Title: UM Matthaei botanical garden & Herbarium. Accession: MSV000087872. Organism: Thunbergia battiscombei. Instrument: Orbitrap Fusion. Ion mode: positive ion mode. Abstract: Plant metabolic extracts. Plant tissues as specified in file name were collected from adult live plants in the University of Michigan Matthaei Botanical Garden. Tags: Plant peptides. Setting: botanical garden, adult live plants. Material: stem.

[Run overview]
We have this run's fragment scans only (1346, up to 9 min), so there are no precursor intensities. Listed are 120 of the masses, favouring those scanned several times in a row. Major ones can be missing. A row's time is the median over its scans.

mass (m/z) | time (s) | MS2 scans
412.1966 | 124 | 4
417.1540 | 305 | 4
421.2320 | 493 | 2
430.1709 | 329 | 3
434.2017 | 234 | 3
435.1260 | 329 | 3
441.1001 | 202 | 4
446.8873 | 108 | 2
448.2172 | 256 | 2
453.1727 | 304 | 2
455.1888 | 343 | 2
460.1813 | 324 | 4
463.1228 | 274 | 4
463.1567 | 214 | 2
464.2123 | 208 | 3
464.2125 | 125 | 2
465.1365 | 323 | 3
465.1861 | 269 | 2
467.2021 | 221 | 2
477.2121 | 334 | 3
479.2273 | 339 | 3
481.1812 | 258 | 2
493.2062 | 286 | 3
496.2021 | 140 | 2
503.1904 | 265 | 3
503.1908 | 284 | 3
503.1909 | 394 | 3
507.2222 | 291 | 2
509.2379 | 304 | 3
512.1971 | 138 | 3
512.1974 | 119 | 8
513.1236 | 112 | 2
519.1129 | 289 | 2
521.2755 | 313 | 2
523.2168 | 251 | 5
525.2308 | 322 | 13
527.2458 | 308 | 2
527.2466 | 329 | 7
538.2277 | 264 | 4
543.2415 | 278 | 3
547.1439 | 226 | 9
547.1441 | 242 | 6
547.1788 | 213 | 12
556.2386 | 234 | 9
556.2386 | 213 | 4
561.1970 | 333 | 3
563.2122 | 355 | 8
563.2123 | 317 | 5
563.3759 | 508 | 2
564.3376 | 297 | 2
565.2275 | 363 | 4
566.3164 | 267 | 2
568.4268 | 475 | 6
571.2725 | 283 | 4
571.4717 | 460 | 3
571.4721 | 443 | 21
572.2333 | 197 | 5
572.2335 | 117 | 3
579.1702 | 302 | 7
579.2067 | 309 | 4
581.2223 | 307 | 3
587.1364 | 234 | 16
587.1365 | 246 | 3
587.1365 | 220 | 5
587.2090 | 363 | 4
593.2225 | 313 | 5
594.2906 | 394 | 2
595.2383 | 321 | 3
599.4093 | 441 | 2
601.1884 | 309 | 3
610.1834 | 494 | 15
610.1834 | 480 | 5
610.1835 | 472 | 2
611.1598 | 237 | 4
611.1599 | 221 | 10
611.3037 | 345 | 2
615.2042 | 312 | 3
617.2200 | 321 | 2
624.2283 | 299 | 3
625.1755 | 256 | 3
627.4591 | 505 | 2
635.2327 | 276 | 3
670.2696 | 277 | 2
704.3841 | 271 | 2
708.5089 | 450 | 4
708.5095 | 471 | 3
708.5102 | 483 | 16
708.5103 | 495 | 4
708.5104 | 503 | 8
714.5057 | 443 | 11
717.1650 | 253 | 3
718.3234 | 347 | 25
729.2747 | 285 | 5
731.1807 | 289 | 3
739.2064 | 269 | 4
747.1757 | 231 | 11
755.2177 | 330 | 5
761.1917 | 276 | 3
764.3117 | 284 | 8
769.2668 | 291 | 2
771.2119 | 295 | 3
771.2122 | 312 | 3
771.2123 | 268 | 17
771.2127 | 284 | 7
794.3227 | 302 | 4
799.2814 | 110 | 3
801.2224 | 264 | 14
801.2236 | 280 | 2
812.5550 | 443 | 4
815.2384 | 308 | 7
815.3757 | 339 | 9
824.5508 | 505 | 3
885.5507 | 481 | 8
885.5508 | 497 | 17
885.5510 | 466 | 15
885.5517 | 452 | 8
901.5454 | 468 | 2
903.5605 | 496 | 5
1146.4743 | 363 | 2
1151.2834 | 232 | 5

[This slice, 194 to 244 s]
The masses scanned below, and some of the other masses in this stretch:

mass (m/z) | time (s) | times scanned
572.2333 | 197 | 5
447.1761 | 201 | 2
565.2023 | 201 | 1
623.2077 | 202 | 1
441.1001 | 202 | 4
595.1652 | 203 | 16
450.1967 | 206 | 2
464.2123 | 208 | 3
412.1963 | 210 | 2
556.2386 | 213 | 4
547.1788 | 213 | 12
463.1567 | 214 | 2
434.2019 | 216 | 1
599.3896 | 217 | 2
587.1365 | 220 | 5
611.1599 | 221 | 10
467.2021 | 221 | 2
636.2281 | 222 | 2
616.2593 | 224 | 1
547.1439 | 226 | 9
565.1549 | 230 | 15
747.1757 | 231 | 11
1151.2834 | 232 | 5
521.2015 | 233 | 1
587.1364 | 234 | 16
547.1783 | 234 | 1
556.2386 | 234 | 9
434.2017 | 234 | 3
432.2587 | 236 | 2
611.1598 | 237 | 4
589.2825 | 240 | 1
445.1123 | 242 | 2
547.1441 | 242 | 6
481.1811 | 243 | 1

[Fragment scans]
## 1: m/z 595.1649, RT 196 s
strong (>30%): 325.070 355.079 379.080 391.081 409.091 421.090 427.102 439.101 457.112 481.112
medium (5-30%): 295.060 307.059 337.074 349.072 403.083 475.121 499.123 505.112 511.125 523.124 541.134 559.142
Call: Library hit: Vicenin 2; C27H30O15; [M+H]+; O=c1cc(-c2ccc(O)cc2)oc2c(C3OC(CO)C(O)C(O)C3O)c(O)c(C3OC(CO)C(O)C(O)C3O)c(O)c12. The spectrum does not separate it from 5,7-dihydroxy-3-(4-hydroxyphenyl)-6,8-bis[3,4,5-trihydroxy-6-(hydroxymethyl)oxan-2-yl]chromen-4-one (O=c1c(-c2ccc(O)cc2)coc2c(C3OC(CO)C(O)C(O)C3O)c(O)c(C3OC(CO)C(O)C(O)C3O)c(O)c12).
Fragment ions: 295.060 = C17H11O5+; 325.070 = C18H13O6+; 427.102 = C22H19O9+; 457.112 = C23H21O10+; 481.112 = C25H21O10+; 499.123 = C25H23O11+; 505.112 = C27H21O10+; 511.125 = C26H23O11+; 523.124 = C27H23O11+; 541.134 = C27H25O12+ (loss of 3 H2O)

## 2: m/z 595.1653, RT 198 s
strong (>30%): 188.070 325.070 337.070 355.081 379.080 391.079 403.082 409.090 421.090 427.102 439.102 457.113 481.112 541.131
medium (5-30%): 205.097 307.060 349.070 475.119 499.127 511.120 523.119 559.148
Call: C27H30O15, seen as [M+H]+. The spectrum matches Vicenin 2, C1(O)C(c2c(O)c(C3OC(CO)C(O)C(O)C3O)c(O)c3c(=O)cc(-c4ccc(O)cc4)oc23)OC(CO)C(O)C1O (MSI level 2).
Fragment ions: 307.060 = C18H11O5+; 355.081 = C19H15O7+; 427.102 = C22H19O9+; 457.113 = C23H21O10+; 481.112 = C25H21O10+

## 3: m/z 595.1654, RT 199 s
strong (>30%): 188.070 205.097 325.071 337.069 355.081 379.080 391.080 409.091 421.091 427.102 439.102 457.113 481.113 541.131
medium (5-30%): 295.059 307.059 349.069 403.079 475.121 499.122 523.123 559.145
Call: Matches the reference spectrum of Vicenin 2. Formula C27H30O15, ion [M+H]+, structure OC1C(CO)OC(c2c(O)c(C3OC(CO)C(O)C(O)C3O)c3oc(-c4ccc(O)cc4)cc(=O)c3c2O)C(O)C1O. No standard was run, so an isomer is possible.
Fragment ions: 325.071 = C18H13O6+; 355.081 = C19H15O7+; 427.102 = C22H19O9+; 457.113 = C23H21O10+; 481.113 = C25H21O10+; 523.123 = C27H23O11+; 559.145 = C27H27O13+ (loss of 2 H2O)

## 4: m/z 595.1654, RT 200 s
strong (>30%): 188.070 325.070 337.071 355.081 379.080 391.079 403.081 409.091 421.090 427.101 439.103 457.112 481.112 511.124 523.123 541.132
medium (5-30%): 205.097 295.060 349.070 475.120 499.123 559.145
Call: [M+H]+, C27H30O15, O=c1cc(-c2ccc(O)cc2)oc2c(C3OC(CO)C(O)C(O)C3O)c(O)c(C3OC(CO)C(O)C(O)C3O)c(O)c12, Vicenin 2 [level 2].
Fragment ions: 295.060 = C17H11O5+; 337.071 = C19H13O6+; 355.081 = C19H15O7+; 457.112 = C23H21O10+; 481.112 = C25H21O10+; 499.123 = C25H23O11+; 511.124 = C26H23O11+; 523.123 = C27H23O11+; 559.145 = C27H27O13+ (loss of 2 H2O)

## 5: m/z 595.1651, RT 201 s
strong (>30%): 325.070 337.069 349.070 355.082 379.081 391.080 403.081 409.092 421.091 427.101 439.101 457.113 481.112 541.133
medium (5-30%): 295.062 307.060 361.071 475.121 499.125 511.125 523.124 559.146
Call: [M+H]+, C27H30O15, O=c1cc(-c2ccc(O)cc2)oc2c(C3OC(CO)C(O)C(O)C3O)c(O)c(C3OC(CO)C(O)C(O)C3O)c(O)c12, Vicenin 2 [level 2].
Fragment ions: 307.060 = C18H11O5+; 355.082 = C19H15O7+; 457.113 = C23H21O10+; 499.125 = C25H23O11+; 511.125 = C26H23O11+; 523.124 = C27H23O11+; 541.133 = C27H25O12+ (loss of 3 H2O); 559.146 = C27H27O13+ (loss of 2 H2O)

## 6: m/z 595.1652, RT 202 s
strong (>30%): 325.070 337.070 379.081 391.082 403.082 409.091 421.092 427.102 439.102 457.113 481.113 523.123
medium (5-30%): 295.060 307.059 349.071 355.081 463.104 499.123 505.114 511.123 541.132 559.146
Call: Vicenin 2, C27H30O15, [M+H]+, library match (level 2). SMILES O=c1cc(-c2ccc(O)cc2)oc2c(C3OC(CO)C(O)C(O)C3O)c(O)c(C3OC(CO)C(O)C(O)C3O)c(O)c12 Regioisomers cannot be ruled out by MS2.
Fragment ions: 295.060 = C17H11O5+; 325.070 = C18H13O6+; 355.081 = C19H15O7+; 427.102 = C22H19O9+; 457.113 = C23H21O10+; 463.104 = C25H19O9+; 481.113 = C25H21O10+; 499.123 = C25H23O11+; 505.114 = C27H21O10+; 511.123 = C26H23O11+; 523.123 = C27H23O11+; 559.146 = C27H27O13+ (loss of 2 H2O)

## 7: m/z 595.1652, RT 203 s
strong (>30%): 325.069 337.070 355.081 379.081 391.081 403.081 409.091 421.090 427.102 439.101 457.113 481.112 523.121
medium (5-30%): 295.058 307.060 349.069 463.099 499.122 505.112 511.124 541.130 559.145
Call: C27H30O15, seen as [M+H]+. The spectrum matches Vicenin 2, O=c1cc(-c2ccc(O)cc2)oc2c(C3OC(CO)C(O)C(O)C3O)c(O)c(C3OC(CO)C(O)C(O)C3O)c(O)c12 (MSI level 2). Regioisomers cannot be ruled out by MS2.
Fragment ions: 307.060 = C18H11O5+; 355.081 = C19H15O7+; 427.102 = C22H19O9+; 457.113 = C23H21O10+; 505.112 = C27H21O10+; 511.124 = C26H23O11+; 559.145 = C27H27O13+ (loss of 2 H2O)

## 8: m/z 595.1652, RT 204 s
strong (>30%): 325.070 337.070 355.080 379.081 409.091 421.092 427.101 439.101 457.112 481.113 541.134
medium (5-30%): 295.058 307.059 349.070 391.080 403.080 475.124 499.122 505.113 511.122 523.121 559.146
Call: [M+H]+, C27H30O15, O=c1cc(-c2ccc(O)cc2)oc2c(C3OC(CO)C(O)C(O)C3O)c(O)c(C3OC(CO)C(O)C(O)C3O)c(O)c12, Vicenin 2 [level 2] No standard was run, so an isomer is possible.
Fragment ions: 325.070 = C18H13O6+; 457.112 = C23H21O10+; 481.113 = C25H21O10+; 505.113 = C27H21O10+; 541.134 = C27H25O12+ (loss of 3 H2O); 559.146 = C27H27O13+ (loss of 2 H2O)

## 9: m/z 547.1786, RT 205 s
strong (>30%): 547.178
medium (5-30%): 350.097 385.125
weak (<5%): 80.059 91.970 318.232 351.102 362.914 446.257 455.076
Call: C25H32NaO12+; most likely C25H32O12 as [M+Na]+. No structure assigned. Estimated probability 0.92.
Fragment ions: 350.097 = C15H19NaO8+•; 385.125 = C19H22NaO7+; 547.178 = C25H32NaO12+ precursor
Candidates for C25H32O12 [M+Na]+, with the chance of each: COc1cc(C(O)C(CO)Oc2ccc(C=CCO)cc2OC2OC(CO)C(O)C(O)C2O)ccc1O 0.15; COc1cc(C(O)C(O)COc2ccc(C=COC3OC(CO)C(O)C(O)C3O)cc2OC)ccc1O 0.09; something else 0.76

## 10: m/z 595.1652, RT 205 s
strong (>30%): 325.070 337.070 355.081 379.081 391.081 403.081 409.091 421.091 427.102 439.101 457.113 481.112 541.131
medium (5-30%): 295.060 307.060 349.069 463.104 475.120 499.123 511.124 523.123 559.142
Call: Neutral formula C27H30O15 ([M+H]+); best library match Vicenin 2, SMILES O=c1cc(-c2ccc(O)cc2)oc2c(C3OC(CO)C(O)C(O)C3O)c(O)c(C3OC(CO)C(O)C(O)C3O)c(O)c12. Isomers are not excluded.
Fragment ions: 295.060 = C17H11O5+; 307.060 = C18H11O5+; 355.081 = C19H15O7+; 427.102 = C22H19O9+; 457.113 = C23H21O10+; 463.104 = C25H19O9+; 499.123 = C25H23O11+; 511.124 = C26H23O11+; 523.123 = C27H23O11+

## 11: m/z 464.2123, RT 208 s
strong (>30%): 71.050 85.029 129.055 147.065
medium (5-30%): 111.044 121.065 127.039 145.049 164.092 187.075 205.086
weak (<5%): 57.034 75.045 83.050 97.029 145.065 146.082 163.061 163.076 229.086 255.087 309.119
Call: C20H34NO11+; most likely C20H30O11 as [M+NH4]+. No structure assigned. Estimated probability 1.00.
Fragment ions: 57.034 = C3H5O+; 71.050 = C4H7O+; 75.045 = C3H7O2+; 83.050 = C5H7O+; 85.029 = C4H5O2+; 111.044 = C6H7O2+; 121.065 = C8H9O+; 127.039 = C6H7O3+; 129.055 = C6H9O3+; 145.049 = C6H9O4+; 147.065 = C6H11O4+; 164.092 = C6H14NO4+; 187.075 = C12H11O2+; 205.086 = C12H13O3+
Candidates for C20H30O11 [M+NH4]+, with the chance of each: crosatoside B, CC1OC(OC2C(OCCc3ccc(O)cc3)OC(CO)C(O)C2O)C(O)C(O)C1O 0.08; CC1OC(OCC2OC(Oc3ccc(CCO)cc3)C(O)C(O)C2O)C(O)C(O)C1O 0.07; CC1OC(OCC2OC(OCCc3ccc(O)cc3)C(O)C(O)C2O)C(O)C(O)C1O 0.05; something else 0.80

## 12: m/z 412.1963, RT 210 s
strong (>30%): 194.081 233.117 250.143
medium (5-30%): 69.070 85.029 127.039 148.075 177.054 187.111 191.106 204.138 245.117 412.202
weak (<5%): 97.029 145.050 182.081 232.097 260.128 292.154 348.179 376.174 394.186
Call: C20H30NO8+; most likely C20H29NO8 as [M+H]+. No structure assigned. Estimated probability 0.98.
Fragment ions: 69.070 = C5H9+; 85.029 = C4H5O2+; 97.029 = C5H5O2+; 127.039 = C6H7O3+; 145.050 = C6H9O4+; 148.075 = C9H10NO+; 177.054 = C10H9O3+; 187.111 = C13H15O+; 191.106 = C12H15O2+; 194.081 = C10H12NO3+; 204.138 = C13H18NO+; 233.117 = C14H17O3+; 245.117 = C15H17O3+; 250.143 = C14H20NO3+; 292.154 = C16H22NO4+; 412.202 = C20H30NO8+ precursor

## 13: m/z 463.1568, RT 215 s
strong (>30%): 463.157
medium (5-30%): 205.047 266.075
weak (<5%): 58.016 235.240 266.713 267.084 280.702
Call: [M+Na]+ of C21H28O10; best candidate, uncertain: COc1cc(C(O)C(CO)Oc2c(OC)cc(C(O)C(O)CO)cc2OC)ccc1O. Estimated probability 0.60.
Fragment ions: 205.047 = C9H10NaO4+; 266.075 = C11H15NaO6+•; 267.084 = C11H16NaO6+; 463.157 = C21H28NaO10+ precursor
Candidates for C21H28O10 [M+Na]+, with the chance of each: COc1cc(C(O)C(CO)Oc2c(OC)cc(C(O)C(O)CO)cc2OC)ccc1O 0.60; something else 0.40

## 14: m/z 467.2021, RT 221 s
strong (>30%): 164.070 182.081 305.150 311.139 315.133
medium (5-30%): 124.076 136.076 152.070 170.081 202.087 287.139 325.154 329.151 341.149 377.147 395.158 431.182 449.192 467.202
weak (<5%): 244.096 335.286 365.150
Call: C22H31N2O9+; most likely C22H30N2O9 as [M+H]+. No structure assigned. This scan alone may not settle the call. Estimated probability 0.72.
Fragment ions: 124.076 = C7H10NO+; 136.076 = C8H10NO+; 152.070 = C8H10NO2+; 164.070 = C9H10NO2+; 170.081 = C8H12NO3+; 182.081 = C9H12NO3+; 202.087 = C12H12NO2+; 244.096 = C14H14NO3+; 287.139 = C16H19N2O3+; 305.150 = C16H21N2O4+; 325.154 = C19H21N2O3+; 341.149 = C19H21N2O4+; 365.150 = C21H21N2O4+; 395.158 = C19H25NO8+•; 431.182 = C22H27N2O7+ (loss of 2 H2O); 449.192 = C22H29N2O8+ (loss of H2O); 467.202 = C22H31N2O9+ precursor

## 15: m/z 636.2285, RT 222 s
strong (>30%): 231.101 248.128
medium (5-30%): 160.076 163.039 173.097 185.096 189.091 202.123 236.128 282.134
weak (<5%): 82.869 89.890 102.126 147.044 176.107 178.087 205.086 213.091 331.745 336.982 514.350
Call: Ranked ion formulas (unconfirmed): C30H38NO14+, score 0.77. Under C30H38NO14+: fragment formulas: 282.134 C14H20NO5+, 248.128 C14H18NO3+, 236.128 C13H18NO3+, 231.101 C14H15O3+, 202.123 C13H16NO+, 189.091 C12H13O2+, 185.096 C13H13O+, 173.097 C12H13O+, 163.039 C9H7O3+, 160.076 C10H10NO+.

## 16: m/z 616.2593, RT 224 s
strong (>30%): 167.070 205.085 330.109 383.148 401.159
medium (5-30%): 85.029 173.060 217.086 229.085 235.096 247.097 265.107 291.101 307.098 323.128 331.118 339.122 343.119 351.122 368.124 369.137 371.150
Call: C28H42NO14+; most likely C28H38O14 as [M+NH4]+. No structure assigned. Estimated probability 0.99. Class: Lignan glycosides.
Fragment ions: 85.029 = C4H5O2+; 167.070 = C9H11O3+; 173.060 = C11H9O2+; 205.085 = C12H13O3+; 217.086 = C13H13O3+; 235.096 = C13H15O4+; 247.097 = C14H15O4+; 265.107 = C14H17O5+; 291.101 = C19H15O3+; 323.128 = C20H19O4+; 330.109 = C18H18O6+•; 331.118 = C18H19O6+

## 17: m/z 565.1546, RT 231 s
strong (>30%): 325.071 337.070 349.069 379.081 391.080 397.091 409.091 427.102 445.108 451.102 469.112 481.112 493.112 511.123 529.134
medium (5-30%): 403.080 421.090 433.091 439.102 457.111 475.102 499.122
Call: The ion is C26H29O14+. Estimated probability 1.00.
Fragment ions: 325.071 = C18H13O6+; 397.091 = C21H17O8+; 427.102 = C22H19O9+; 433.091 = C24H17O8+; 439.102 = C23H19O9+; 451.102 = C24H19O9+; 475.102 = C26H19O9+; 481.112 = C25H21O10+; 511.123 = C26H23O11+ (loss of 3 H2O); 529.134 = C26H25O12+ (loss of 2 H2O)

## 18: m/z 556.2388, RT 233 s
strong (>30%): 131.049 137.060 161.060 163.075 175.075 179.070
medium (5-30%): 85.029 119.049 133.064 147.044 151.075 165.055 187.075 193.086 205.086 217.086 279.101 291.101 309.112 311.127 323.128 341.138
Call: Tentatively COc1cc(C(OC2OC(CO)C(O)C(O)C2O)C(CO)Oc2ccc(C=CCO)cc2OC)ccc1O or a related isomer (C26H34O12, [M+NH4]+). Estimated probability 0.53.
Fragment ions: 85.029 = C4H5O2+; 119.049 = C8H7O+; 131.049 = C9H7O+; 133.064 = C9H9O+; 137.060 = C8H9O2+; 147.044 = C9H7O2+; 151.075 = C9H11O2+; 161.060 = C10H9O2+; 163.075 = C10H11O2+; 165.055 = C9H9O3+; 175.075 = C11H11O2+; 179.070 = C10H11O3+; 187.075 = C12H11O2+; 193.086 = C11H13O3+; 205.086 = C12H13O3+; 217.086 = C13H13O3+; 279.101 = C18H15O3+

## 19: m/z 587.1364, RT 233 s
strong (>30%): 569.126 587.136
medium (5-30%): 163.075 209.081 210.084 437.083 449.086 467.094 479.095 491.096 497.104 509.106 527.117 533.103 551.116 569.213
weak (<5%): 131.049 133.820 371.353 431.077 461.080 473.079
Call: [M+Na]+ of C26H28O14; best candidate, uncertain: Schaftoside, O=c1cc(-c2ccc(O)cc2)oc2c(C3OCC(O)C(O)C3O)c(O)c(C3OC(CO)C(O)C(O)C3O)c(O)c12. Estimated probability 0.61.
Fragment ions: 131.049 = C9H7O+; 163.075 = C10H11O2+; 209.081 = C11H13O4+; 449.086 = C22H18NaO9+; 479.095 = C23H20NaO10+; 509.106 = C24H22NaO11+ (loss of C2H6O3); 527.117 = C24H24NaO12+ (loss of C2H4O2); 569.126 = C26H26NaO13+ (loss of H2O); 587.136 = C26H28NaO14+ precursor
Candidates for C26H28O14 [M+Na]+, with the chance of each: Schaftoside, O=c1cc(-c2ccc(O)cc2)oc2c(C3OCC(O)C(O)C3O)c(O)c(C3OC(CO)C(O)C(O)C3O)c(O)c12 0.61; Isoschaftoside, O=c1cc(-c2ccc(O)cc2)oc2c(C3OC(CO)C(O)C(O)C3O)c(O)c(C3OCC(O)C(O)C3O)c(O)c12 0.11; COc1ccc(-c2cc(=O)c3c(O)c(C4OCC(O)C(O)C4O)c(O)c(C4OCC(O)C(O)C4O)c3o2)cc1O 0.03; something else 0.25

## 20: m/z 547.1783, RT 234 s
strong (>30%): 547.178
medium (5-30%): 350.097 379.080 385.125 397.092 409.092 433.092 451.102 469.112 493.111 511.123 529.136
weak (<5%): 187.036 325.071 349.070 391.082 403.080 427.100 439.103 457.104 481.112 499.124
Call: The ion is C25H32NaO12+. This scan alone may not settle the call.

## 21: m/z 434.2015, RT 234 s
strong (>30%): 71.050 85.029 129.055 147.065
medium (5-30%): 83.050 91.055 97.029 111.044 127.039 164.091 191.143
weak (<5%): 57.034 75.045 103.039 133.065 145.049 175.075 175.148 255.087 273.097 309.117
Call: C19H32NO10+; most likely C19H28O10 as [M+NH4]+. No structure assigned. Estimated probability 1.00. Class: Organooxygen compounds.
Fragment ions: 57.034 = C3H5O+; 71.050 = C4H7O+; 75.045 = C3H7O2+; 83.050 = C5H7O+; 85.029 = C4H5O2+; 91.055 = C7H7+; 97.029 = C5H5O2+; 111.044 = C6H7O2+; 127.039 = C6H7O3+; 129.055 = C6H9O3+; 145.049 = C6H9O4+; 147.065 = C6H11O4+; 164.091 = C6H14NO4+; 175.148 = C13H19+; 191.143 = C13H19O+
Candidates for C19H28O10 [M+NH4]+, with the chance of each: hydrangeifolin I, CC1OC(OCC2OC(OCc3ccccc3)C(O)C(O)C2O)C(O)C(O)C1O 0.15; CC1OC(OC2C(OCc3ccccc3)OC(CO)C(O)C2O)C(O)C(O)C1O 0.12; something else 0.73

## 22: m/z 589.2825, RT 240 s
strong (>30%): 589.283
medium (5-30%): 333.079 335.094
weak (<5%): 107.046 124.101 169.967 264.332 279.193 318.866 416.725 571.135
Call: Ion formula probably C26H46NaO13+.

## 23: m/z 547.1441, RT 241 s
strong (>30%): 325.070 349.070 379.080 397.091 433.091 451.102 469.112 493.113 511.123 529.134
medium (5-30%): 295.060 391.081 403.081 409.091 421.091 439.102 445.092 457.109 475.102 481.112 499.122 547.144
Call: The ion is C26H27O13+. Estimated probability 1.00.
Fragment ions: 295.060 = C17H11O5+; 325.070 = C18H13O6+; 349.070 = C20H13O6+; 397.091 = C21H17O8+; 403.081 = C23H15O7+; 421.091 = C23H17O8+; 433.091 = C24H17O8+; 439.102 = C23H19O9+; 445.092 = C25H17O8+; 451.102 = C24H19O9+; 469.112 = C24H21O10+ (loss of C2H6O3); 475.102 = C26H19O9+; 481.112 = C25H21O10+; 493.113 = C26H21O10+ (loss of 3 H2O); 499.122 = C25H23O11+ (loss of CH4O2); 511.123 = C26H23O11+ (loss of 2 H2O); 529.134 = C26H25O12+ (loss of H2O); 547.144 = C26H27O13+ precursor

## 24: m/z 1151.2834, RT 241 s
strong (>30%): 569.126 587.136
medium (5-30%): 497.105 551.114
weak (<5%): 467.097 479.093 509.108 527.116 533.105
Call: Comes out with scan 19, and the two masses fit one molecule, C26H28O14, as [M+Na]+ there and [2M+Na]+ here. The ion is then C52H56NaO28+.

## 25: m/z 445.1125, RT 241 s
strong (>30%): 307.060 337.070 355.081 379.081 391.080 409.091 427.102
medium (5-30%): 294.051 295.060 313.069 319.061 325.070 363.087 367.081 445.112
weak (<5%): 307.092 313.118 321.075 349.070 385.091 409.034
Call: The ion is C22H21O10+. Estimated probability 0.99.
Fragment ions: 295.060 = C17H11O5+; 307.060 = C18H11O5+; 319.061 = C19H11O5+; 325.070 = C18H13O6+; 355.081 = C19H15O7+ (loss of C3H6O3); 363.087 = C21H15O6+; 367.081 = C20H15O7+ (loss of C2H6O3); 379.081 = C21H15O7+; 391.080 = C22H15O7+ (loss of 3 H2O); 427.102 = C22H19O9+ (loss of H2O); 445.112 = C22H21O10+ precursor

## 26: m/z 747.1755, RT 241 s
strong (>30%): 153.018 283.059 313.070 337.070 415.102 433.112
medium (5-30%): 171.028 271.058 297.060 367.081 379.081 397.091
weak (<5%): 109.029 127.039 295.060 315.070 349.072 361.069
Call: C34H35O19+; most likely C34H34O19 as [M+H]+. No structure assigned. Estimated probability 0.99.
Fragment ions: 153.018 = C7H5O4+; 171.028 = C7H7O5+; 283.059 = C16H11O5+; 297.060 = C13H13O8+; 313.070 = C17H13O6+; 337.070 = C19H13O6+; 349.072 = C20H13O6+; 367.081 = C20H15O7+; 379.081 = C21H15O7+; 415.102 = C21H19O9+; 433.112 = C21H21O10+
Candidates for C34H34O19 [M+H]+, with the chance of each: O=C(OCC1OC(OC2C(c3c(O)cc4oc(-c5ccc(O)cc5)cc(=O)c4c3O)OC(CO)C(O)C2O)C(O)C(O)C1O)c1cc(O)c(O)c(O)c1 (in silico) 0.09; O=C(OCC1OC(Oc2cc3oc(-c4ccc(O)cc4)cc(=O)c3c(O)c2C2OC(CO)C(O)C(O)C2O)C(O)C(O)C1O)c1cc(O)c(O)c(O)c1 (in silico) 0.06; something else 0.85

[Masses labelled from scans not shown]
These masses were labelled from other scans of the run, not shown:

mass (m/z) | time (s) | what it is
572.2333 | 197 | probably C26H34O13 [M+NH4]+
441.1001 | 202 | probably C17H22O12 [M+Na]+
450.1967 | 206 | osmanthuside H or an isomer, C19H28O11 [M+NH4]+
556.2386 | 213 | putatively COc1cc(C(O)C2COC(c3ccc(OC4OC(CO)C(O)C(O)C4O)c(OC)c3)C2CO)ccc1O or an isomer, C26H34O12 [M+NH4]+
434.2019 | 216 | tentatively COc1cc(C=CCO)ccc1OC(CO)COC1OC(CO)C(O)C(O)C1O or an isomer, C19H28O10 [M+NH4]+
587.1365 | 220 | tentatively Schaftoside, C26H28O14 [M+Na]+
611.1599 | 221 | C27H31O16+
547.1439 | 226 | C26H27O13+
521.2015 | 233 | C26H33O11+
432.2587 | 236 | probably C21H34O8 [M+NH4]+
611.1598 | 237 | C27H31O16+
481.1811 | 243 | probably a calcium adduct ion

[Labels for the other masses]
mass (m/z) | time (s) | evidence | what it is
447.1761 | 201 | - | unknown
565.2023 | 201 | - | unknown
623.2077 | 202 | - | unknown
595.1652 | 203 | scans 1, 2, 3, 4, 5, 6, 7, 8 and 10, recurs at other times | putatively Vicenin 2 or an isomer, C27H30O15 [M+H]+ (perhaps background, or a peak's tail)
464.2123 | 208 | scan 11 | probably C20H30O11 [M+NH4]+
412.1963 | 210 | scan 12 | probably C20H29NO8 [M+H]+
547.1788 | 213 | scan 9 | probably C25H32O12 [M+Na]+
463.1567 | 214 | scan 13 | tentatively COc1cc(C(O)C(CO)Oc2c(OC)cc(C(O)C(O)CO)cc2OC)ccc1O, C21H28O10 [M+Na]+
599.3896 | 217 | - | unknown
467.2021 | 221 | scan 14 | probably C22H30N2O9 [M+H]+
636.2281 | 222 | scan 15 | unknown
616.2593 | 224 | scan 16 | probably C28H38O14 [M+NH4]+
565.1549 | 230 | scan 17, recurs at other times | C26H29O14+ (perhaps background, or a peak's tail)
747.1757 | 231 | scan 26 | probably C34H34O19 [M+H]+
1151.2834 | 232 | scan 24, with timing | probably [2M+Na]+ of the molecule that gives 587.1364 (tentatively Schaftoside)
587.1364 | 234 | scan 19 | tentatively Schaftoside, C26H28O14 [M+Na]+
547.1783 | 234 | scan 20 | probably C25H32NaO12+
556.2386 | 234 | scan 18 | tentatively COc1cc(C(OC2OC(CO)C(O)C(O)C2O)C(CO)Oc2ccc(C=CCO)cc2OC)ccc1O or an isomer, C26H34O12 [M+NH4]+
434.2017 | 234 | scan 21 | probably C19H28O10 [M+NH4]+
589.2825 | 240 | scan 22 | tentatively C26H46NaO13+
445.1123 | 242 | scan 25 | C22H21O10+
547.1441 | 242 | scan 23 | C26H27O13+

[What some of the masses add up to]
- At 234 s, 2 masses probably come from one molecule, tentatively Schaftoside (C26H28O14): 587.1364 [M+Na]+ and 1151.2834 [2M+Na]+.